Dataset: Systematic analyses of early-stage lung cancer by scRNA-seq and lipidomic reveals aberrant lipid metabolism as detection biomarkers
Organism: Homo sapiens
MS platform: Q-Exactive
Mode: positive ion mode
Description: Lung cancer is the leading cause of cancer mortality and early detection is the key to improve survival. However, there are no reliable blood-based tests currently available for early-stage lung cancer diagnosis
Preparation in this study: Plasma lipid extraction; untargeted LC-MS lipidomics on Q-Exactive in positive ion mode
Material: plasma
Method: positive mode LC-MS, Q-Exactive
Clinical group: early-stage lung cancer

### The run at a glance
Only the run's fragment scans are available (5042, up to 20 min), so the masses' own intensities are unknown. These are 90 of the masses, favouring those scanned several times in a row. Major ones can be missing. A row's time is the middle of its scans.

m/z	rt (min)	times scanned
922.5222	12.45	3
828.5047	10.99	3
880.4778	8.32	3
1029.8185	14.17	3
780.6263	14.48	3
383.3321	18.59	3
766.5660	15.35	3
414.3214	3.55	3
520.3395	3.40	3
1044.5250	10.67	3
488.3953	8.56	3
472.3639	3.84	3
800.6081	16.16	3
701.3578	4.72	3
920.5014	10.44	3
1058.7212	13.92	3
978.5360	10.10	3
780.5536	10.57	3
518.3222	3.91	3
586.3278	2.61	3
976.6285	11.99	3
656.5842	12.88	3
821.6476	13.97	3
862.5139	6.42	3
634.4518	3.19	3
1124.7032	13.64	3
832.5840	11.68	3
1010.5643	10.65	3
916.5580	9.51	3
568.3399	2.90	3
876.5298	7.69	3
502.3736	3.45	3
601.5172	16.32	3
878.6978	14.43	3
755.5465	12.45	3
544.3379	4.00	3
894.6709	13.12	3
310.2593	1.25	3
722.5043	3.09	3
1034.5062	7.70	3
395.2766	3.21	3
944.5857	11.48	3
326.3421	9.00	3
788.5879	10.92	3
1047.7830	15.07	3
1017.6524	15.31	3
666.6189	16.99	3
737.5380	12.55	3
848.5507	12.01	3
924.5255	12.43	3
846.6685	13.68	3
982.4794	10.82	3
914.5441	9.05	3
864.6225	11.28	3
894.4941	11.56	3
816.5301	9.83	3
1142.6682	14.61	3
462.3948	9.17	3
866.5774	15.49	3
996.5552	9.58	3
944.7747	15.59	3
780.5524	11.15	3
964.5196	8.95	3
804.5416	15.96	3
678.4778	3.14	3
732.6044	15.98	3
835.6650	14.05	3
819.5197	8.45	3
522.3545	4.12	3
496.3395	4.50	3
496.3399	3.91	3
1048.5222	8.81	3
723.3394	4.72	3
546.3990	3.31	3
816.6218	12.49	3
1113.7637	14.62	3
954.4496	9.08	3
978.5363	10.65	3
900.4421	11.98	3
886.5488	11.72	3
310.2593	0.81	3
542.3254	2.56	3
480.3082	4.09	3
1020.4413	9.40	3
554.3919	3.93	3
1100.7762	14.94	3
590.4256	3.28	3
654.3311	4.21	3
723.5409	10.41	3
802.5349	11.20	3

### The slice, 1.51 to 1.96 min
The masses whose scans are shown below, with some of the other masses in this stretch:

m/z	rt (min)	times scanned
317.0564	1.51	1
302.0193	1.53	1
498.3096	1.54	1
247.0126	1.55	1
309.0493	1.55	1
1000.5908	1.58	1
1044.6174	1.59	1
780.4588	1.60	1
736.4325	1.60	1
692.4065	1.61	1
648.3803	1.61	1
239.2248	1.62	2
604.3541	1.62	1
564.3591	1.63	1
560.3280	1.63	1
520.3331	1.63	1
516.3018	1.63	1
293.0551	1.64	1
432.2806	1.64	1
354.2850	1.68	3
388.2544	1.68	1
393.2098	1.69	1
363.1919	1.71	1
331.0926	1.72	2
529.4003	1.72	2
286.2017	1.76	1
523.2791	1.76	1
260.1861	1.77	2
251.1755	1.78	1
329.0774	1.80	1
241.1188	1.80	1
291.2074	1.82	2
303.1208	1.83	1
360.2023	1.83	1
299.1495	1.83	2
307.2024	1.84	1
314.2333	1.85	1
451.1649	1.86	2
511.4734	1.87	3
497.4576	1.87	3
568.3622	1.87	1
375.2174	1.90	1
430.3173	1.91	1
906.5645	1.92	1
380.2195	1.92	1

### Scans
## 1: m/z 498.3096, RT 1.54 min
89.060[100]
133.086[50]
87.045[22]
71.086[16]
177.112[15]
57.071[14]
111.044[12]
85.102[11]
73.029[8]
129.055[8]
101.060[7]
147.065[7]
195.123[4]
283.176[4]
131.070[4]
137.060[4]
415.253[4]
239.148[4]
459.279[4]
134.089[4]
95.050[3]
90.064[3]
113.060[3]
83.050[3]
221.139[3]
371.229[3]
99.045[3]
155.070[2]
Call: Low-mass fragments fit 89.060 C4H9O2+, 87.045 C4H7O2+, 85.102 C6H13+, 73.029 C3H5O2+, 71.086 C5H11+, 57.071 C4H9+. Often a marker: 89.060 (polyethylene glycol unit); isomers are possible. Candidate ion formulas, none certain: C23H48NO8S+ 0.15.

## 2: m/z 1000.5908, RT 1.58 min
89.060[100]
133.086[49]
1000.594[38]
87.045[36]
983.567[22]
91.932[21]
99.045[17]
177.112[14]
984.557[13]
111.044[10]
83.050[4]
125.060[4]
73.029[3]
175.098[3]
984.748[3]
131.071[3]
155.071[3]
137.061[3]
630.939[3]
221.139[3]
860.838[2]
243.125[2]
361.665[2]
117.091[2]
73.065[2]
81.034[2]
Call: Mass differences fit NH3 to 983.567. Low-mass fragments fit 89.060 C4H9O2+, 87.045 C4H7O2+. Often a marker: 89.060 (polyethylene glycol unit); isomers are possible.

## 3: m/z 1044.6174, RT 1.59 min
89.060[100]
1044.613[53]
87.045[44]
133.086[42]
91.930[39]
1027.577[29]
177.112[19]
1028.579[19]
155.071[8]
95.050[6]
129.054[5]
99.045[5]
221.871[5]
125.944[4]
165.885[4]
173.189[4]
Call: Low-mass fragments fit 89.060 C4H9O2+, 87.045 C4H7O2+. Often a marker: 89.060 (polyethylene glycol unit); isomers are possible.

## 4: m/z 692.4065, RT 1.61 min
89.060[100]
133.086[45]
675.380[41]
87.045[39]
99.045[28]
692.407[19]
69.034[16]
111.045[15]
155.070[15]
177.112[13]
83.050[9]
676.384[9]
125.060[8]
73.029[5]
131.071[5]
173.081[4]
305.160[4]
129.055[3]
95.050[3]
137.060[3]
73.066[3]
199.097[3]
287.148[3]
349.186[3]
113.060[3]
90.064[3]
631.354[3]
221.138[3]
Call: C30H62NO16+; most likely C30H58O16 as [M+NH4]+. No structure assigned. Confidence 0.97.
Peaks: 69.034: C4H5O+ | 73.029: C3H5O2+ | 83.050: C5H7O+ | 87.045: C4H7O2+ | 89.060: C4H9O2+ | 99.045: C5H7O2+ | 111.045: C6H7O2+ | 125.060: C7H9O2+ | 131.071: C6H11O3+ | 133.086: C6H13O3+ | 155.070: C8H11O3+ | 173.081: C8H13O4+ | 177.112: C8H17O4+ | 675.380: C30H59O16+ | 692.407: C30H62NO16+ precursor

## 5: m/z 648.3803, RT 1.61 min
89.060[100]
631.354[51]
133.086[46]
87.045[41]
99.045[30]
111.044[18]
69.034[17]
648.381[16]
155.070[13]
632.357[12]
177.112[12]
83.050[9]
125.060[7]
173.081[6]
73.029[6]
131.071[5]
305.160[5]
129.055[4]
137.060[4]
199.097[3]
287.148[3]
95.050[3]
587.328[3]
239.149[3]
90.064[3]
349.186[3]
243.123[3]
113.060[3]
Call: C28H58NO15+; most likely C28H54O15 as [M+NH4]+. No structure assigned. Confidence 0.95.
Candidates for C28H54O15 [M+NH4]+, with the chance of each: 0.14 OCCOCCOCCOCCOCCOCCOC1COC2C(OCCOCCOCCOCCOCCO)COC12 (in silico) | 0.86 not listed
Peaks: 69.034: C4H5O+ | 73.029: C3H5O2+ | 83.050: C5H7O+ | 87.045: C4H7O2+ | 89.060: C4H9O2+ | 99.045: C5H7O2+ | 111.044: C6H7O2+ | 125.060: C7H9O2+ | 129.055: C6H9O3+ | 131.071: C6H11O3+ | 133.086: C6H13O3+ | 155.070: C8H11O3+ | 173.081: C8H13O4+ | 177.112: C8H17O4+ | 305.160: C14H25O7+ | 631.354: C28H55O15+ | 648.381: C28H58NO15+ precursor

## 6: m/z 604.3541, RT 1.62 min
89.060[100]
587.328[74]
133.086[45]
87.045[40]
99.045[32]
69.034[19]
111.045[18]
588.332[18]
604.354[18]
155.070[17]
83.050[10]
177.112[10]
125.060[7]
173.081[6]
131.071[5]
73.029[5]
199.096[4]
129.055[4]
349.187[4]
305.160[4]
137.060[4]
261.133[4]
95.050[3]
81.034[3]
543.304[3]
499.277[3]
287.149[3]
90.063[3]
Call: C26H54NO14+; most likely C26H50O14 as [M+NH4]+. No structure assigned. Confidence 0.95.
Peaks: 69.034: C4H5O+ | 73.029: C3H5O2+ | 83.050: C5H7O+ | 87.045: C4H7O2+ | 89.060: C4H9O2+ | 99.045: C5H7O2+ | 111.045: C6H7O2+ | 125.060: C7H9O2+ | 129.055: C6H9O3+ | 131.071: C6H11O3+ | 133.086: C6H13O3+ | 137.060: C8H9O2+ | 155.070: C8H11O3+ | 173.081: C8H13O4+ | 177.112: C8H17O4+ | 199.096: C10H15O4+ | 305.160: C14H25O7+ | 587.328: C26H51O14+ | 604.354: C26H54NO14+ precursor

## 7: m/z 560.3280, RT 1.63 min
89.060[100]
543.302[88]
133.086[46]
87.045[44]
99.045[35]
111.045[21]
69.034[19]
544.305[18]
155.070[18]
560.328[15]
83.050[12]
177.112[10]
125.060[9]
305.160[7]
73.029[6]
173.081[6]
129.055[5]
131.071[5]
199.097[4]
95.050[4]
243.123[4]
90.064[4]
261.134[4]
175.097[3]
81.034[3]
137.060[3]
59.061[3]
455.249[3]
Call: C24H50NO13+; most likely C24H46O13 as [M+NH4]+. No structure assigned. Confidence 0.97.
Peaks: 69.034: C4H5O+ | 73.029: C3H5O2+ | 83.050: C5H7O+ | 87.045: C4H7O2+ | 89.060: C4H9O2+ | 99.045: C5H7O2+ | 111.045: C6H7O2+ | 125.060: C7H9O2+ | 129.055: C6H9O3+ | 131.071: C6H11O3+ | 133.086: C6H13O3+ | 155.070: C8H11O3+ | 173.081: C8H13O4+ | 177.112: C8H17O4+ | 199.097: C10H15O4+ | 305.160: C14H25O7+ | 543.302: C24H47O13+ | 560.328: C24H50NO13+ precursor

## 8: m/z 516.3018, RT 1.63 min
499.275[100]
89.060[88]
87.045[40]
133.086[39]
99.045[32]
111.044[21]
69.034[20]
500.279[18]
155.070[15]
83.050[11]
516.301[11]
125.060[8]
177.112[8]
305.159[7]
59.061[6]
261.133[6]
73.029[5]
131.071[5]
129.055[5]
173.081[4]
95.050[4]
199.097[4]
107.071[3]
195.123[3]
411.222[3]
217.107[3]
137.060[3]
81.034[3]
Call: Tentative composition C22H46NO12+. Confidence 0.69.
Candidates for C22H42O12 [M+NH4]+, with the chance of each: 0.28 OCCOCCOCCOCCOC1COC2C(OCCOCCOCCOCCO)COC12 | 0.06 O=C(CCCCC(=O)OCCOCCOCCOCCO)OCCOCCOCCOCCO | 0.03 OCCOCCOCCOCCOCCOC1COC2C(OCCOCCOCCO)COC12 (in silico) | 0.63 not listed
Peaks: 69.034: C4H5O+ | 73.029: C3H5O2+ | 83.050: C5H7O+ | 87.045: C4H7O2+ | 89.060: C4H9O2+ | 95.050: C6H7O+ | 99.045: C5H7O2+ | 111.044: C6H7O2+ | 125.060: C7H9O2+ | 129.055: C6H9O3+ | 131.071: C6H11O3+ | 133.086: C6H13O3+ | 155.070: C8H11O3+ | 173.081: C8H13O4+ | 177.112: C8H17O4+ | 261.133: C12H21O6+ | 499.275: C22H43O12+ | 516.301: C22H46NO12+ precursor

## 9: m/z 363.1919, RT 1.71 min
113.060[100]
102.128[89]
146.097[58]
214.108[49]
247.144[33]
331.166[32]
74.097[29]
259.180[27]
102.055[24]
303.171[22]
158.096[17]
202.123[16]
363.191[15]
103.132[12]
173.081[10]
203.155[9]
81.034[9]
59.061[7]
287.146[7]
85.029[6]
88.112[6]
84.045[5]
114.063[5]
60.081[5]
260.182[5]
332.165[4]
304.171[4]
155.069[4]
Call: Formula C19H26N2O5, ion [M+H]+. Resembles Remifentanil Acid (CCC(=O)N(c1ccccc1)C1(C(=O)OC)CCN(CCC(=O)O)CC1) but not peak for peak; possibly an isomer.
Peaks: 81.034: C5H5O+ | 84.045: C4H6NO+ | 102.055: C4H8NO2+ | 113.060: C6H9O2+ | 146.097: C10H12N+ | 158.096: C11H12N+ | 202.123: C13H16NO+ | 203.155: C13H19N2+ | 214.108: C10H16NO4+ | 247.144: C14H19N2O2+ | 259.180: C16H23N2O+ | 303.171: C17H23N2O3+ | 331.166: C18H23N2O4+ | 363.191: C19H27N2O5+ precursor

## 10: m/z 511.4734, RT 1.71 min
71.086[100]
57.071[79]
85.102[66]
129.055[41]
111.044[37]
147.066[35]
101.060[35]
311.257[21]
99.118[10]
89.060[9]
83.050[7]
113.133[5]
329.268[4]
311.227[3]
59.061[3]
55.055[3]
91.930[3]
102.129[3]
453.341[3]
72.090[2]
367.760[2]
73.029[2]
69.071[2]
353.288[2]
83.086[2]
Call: Ion formula C32H63O4+; adduct and structure open. Confidence 0.99. Class: Fatty Acyls.
Peaks: 57.071: C4H9+ | 71.086: C5H11+ | 83.050: C5H7O+ | 85.102: C6H13+ | 99.118: C7H15+ | 101.060: C5H9O2+ | 111.044: C6H7O2+ | 113.133: C8H17+ | 129.055: C6H9O3+ | 147.066: C6H11O4+ | 329.268: C19H37O4+

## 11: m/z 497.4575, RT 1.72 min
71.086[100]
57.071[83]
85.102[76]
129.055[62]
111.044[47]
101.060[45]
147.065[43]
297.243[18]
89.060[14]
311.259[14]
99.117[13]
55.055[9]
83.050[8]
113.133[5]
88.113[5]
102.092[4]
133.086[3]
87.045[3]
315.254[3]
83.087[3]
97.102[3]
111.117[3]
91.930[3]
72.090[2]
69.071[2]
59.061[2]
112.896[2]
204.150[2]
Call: Ion formula C31H61O4+; adduct and structure open. Confidence 0.99. Class: Fatty Acyls.
Peaks: 55.055: C4H7+ | 57.071: C4H9+ | 71.086: C5H11+ | 83.050: C5H7O+ | 85.102: C6H13+ | 99.117: C7H15+ | 101.060: C5H9O2+ | 111.044: C6H7O2+ | 113.133: C8H17+ | 129.055: C6H9O3+ | 147.065: C6H11O4+ | 297.243: C18H33O3+ | 311.259: C19H35O3+

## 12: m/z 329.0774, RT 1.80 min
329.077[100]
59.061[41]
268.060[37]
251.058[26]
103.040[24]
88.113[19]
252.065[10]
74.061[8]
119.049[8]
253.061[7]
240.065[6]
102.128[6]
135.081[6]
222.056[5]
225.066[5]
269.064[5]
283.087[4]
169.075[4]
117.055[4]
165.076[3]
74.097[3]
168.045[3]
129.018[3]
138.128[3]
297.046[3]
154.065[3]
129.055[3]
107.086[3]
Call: Tentative composition C16H13N2O6+. Confidence 0.52.
Candidates, with the chance of each: 0.23 COC(=O)c1c(C)nc2c(c1-c1ccccc1[N+](=O)[O-])C(=O)OC2 as [M+H]+ | 0.18 COC(=O)c1c(C)nc(CO)c(C(=O)O)c1-c1ccccc1[N+](=O)[O-] as [M+H-H2O]+ | 0.03 COC(=O)c1c(C)nc2c(c1-c1cccc([N+](=O)[O-])c1)C(=O)OC2 as [M+H]+ | 0.56 not listed
Peaks: 103.040: C4H7O3+ | 119.049: C8H7O+ | 129.018: C5H5O4+ | 154.065: C11H8N+ | 168.045: C11H6NO+ | 222.056: C14H8NO2+ | 225.066: C13H9N2O2+ | 240.065: C14H10NO3+ | 251.058: C15H9NO3+• | 268.060: C15H10NO4+ | 329.077: C16H13N2O6+ precursor

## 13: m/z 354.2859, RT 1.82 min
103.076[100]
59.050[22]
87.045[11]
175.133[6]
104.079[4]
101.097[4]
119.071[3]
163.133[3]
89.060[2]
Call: C17H40NO6+; most likely C17H36O6 as [M+NH4]+. No structure assigned. Confidence 0.95. Class: Organooxygen compounds.
Candidates for C17H36O6 [M+NH4]+, with the chance of each: 0.42 CCCCOCCOCCOCOCCOCCOCCCC | 0.58 not listed
Peaks: 59.050: C3H7O+ | 87.045: C4H7O2+ | 103.076: C5H11O2+ | 175.133: C9H19O3+

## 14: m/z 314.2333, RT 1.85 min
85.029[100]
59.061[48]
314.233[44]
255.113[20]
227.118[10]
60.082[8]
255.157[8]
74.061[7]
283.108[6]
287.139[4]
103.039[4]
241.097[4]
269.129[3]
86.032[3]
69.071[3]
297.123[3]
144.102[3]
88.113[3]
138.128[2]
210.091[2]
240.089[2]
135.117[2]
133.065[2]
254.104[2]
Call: Ion formula C17H32NO4+; adduct and structure open. Confidence 1.00. Class: Fatty Acyls.
Peaks: 60.082: C3H10N+ | 74.061: C3H8NO+ | 85.029: C4H5O2+ | 103.039: C4H7O3+ | 314.233: C17H32NO4+ precursor

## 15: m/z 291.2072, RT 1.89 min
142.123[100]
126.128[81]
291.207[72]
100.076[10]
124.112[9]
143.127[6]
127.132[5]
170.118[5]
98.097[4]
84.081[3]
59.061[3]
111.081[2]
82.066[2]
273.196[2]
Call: C17H27N2O2+; most likely C17H26N2O2 as [M+H]+. No structure assigned. Confidence 0.92.
Peaks: 98.097: C6H12N+ | 100.076: C5H10NO+ | 124.112: C8H14N+ | 126.128: C8H16N+ | 142.123: C8H16NO+ | 170.118: C9H16NO2+ | 291.207: C17H27N2O2+ precursor

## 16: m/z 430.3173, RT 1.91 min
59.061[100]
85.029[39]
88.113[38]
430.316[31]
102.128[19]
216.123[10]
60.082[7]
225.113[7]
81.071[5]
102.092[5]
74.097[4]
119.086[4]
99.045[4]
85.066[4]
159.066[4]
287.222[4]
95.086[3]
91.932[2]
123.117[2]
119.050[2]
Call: Low-mass fragments fit 102.128 C6H16N+, 88.113 C5H14N+, 85.029 C4H5O2+, 60.082 C3H10N+, 59.061 C2H7N2+. Often a marker: 85.029 (the acylcarnitine marker); isomers are possible.

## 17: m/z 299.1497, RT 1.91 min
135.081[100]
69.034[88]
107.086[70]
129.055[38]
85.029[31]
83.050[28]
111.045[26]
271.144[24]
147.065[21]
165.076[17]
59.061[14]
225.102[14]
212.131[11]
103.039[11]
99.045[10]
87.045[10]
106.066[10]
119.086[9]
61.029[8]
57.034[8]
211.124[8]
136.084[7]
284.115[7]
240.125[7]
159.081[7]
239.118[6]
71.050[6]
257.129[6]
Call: C15H23O6+; most likely C15H22O6 as [M+H]+. No structure assigned. Confidence 0.96.
Candidates for C15H22O6 [M+H]+, with the chance of each: 0.14 Cc1ccc(C2OCC(O)C(C(O)C(O)CO)O2)cc1C | 0.11 Cc1ccc(C2OC(CO)C(O)C(C(O)CO)O2)cc1C | 0.05 Cc1ccc(C2OCC(O)C(C(O)C(O)CO)O2)c(C)c1 | 0.70 not listed
Peaks: 57.034: C3H5O+ | 61.029: C2H5O2+ | 69.034: C4H5O+ | 71.050: C4H7O+ | 83.050: C5H7O+ | 85.029: C4H5O2+ | 87.045: C4H7O2+ | 99.045: C5H7O2+ | 103.039: C4H7O3+ | 107.086: C8H11+ | 111.045: C6H7O2+ | 119.086: C9H11+ | 129.055: C6H9O3+ | 135.081: C9H11O+ | 147.065: C6H11O4+ | 159.081: C11H11O+ | 165.076: C6H13O5+

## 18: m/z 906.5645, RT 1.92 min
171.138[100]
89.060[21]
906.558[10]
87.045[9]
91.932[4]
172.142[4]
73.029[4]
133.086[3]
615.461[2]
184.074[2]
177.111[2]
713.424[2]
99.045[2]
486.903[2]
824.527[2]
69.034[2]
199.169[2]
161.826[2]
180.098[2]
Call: Low-mass fragments fit 89.060 C4H9O2+, 87.045 C4H7O2+. Often a marker: 89.060 (polyethylene glycol unit); isomers are possible.

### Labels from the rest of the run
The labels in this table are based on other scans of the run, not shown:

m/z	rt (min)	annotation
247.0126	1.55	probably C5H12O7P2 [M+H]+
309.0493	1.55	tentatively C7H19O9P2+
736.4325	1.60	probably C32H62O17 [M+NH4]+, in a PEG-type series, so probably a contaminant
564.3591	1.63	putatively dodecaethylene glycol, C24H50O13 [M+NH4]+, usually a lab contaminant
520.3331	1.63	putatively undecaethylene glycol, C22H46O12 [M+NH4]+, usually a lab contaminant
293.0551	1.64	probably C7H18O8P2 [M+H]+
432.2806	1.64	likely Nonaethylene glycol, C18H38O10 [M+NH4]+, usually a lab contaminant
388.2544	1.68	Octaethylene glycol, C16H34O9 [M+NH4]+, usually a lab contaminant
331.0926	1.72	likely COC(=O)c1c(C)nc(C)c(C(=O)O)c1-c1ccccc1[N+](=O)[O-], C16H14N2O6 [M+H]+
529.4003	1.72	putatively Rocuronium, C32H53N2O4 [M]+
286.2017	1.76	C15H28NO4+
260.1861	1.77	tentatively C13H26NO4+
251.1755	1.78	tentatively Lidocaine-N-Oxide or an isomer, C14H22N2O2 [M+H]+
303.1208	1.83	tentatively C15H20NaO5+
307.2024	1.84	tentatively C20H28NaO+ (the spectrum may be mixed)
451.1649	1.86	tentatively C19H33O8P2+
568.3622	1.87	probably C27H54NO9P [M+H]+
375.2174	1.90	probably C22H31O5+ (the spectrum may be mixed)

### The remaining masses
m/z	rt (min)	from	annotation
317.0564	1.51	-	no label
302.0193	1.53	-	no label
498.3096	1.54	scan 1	no label
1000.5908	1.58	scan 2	no label
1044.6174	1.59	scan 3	no label
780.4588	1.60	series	likely a PEG-type polymer or detergent, one of a series 44.026 Da apart in neutral mass
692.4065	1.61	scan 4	probably C30H58O16 [M+NH4]+, in a PEG-type series, so probably a contaminant
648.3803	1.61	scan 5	probably C28H54O15 [M+NH4]+, in a PEG-type series, so probably a contaminant
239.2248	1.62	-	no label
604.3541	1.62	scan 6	probably C26H50O14 [M+NH4]+
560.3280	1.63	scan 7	probably C24H46O13 [M+NH4]+
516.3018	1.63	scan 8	tentatively C22H46NO12+
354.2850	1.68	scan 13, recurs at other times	probably C17H36O6 [M+NH4]+ (perhaps background, or a peak's tail)
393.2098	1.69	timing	probably [M+Na]+ of the molecule that gives 388.2544 (Octaethylene glycol), usually a lab contaminant
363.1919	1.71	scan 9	tentatively Remifentanil Acid or an isomer, C19H26N2O5 [M+H]+
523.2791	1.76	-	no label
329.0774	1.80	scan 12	tentatively C16H13N2O6+
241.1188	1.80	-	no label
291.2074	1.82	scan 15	probably C17H26N2O2 [M+H]+
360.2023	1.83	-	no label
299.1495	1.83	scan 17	probably C15H22O6 [M+H]+
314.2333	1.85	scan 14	C17H32NO4+
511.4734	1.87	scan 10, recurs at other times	C32H63O4+ (perhaps background, or a peak's tail)
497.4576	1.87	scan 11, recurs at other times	C31H61O4+ (perhaps background, or a peak's tail)
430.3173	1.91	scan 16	no label
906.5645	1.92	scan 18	no label
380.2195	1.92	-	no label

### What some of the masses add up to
- At 1.68 min, 2 masses probably come from one molecule, Octaethylene glycol (C16H34O9), usually a lab contaminant: 388.2544 [M+NH4]+ and 393.2098 [M+Na]+.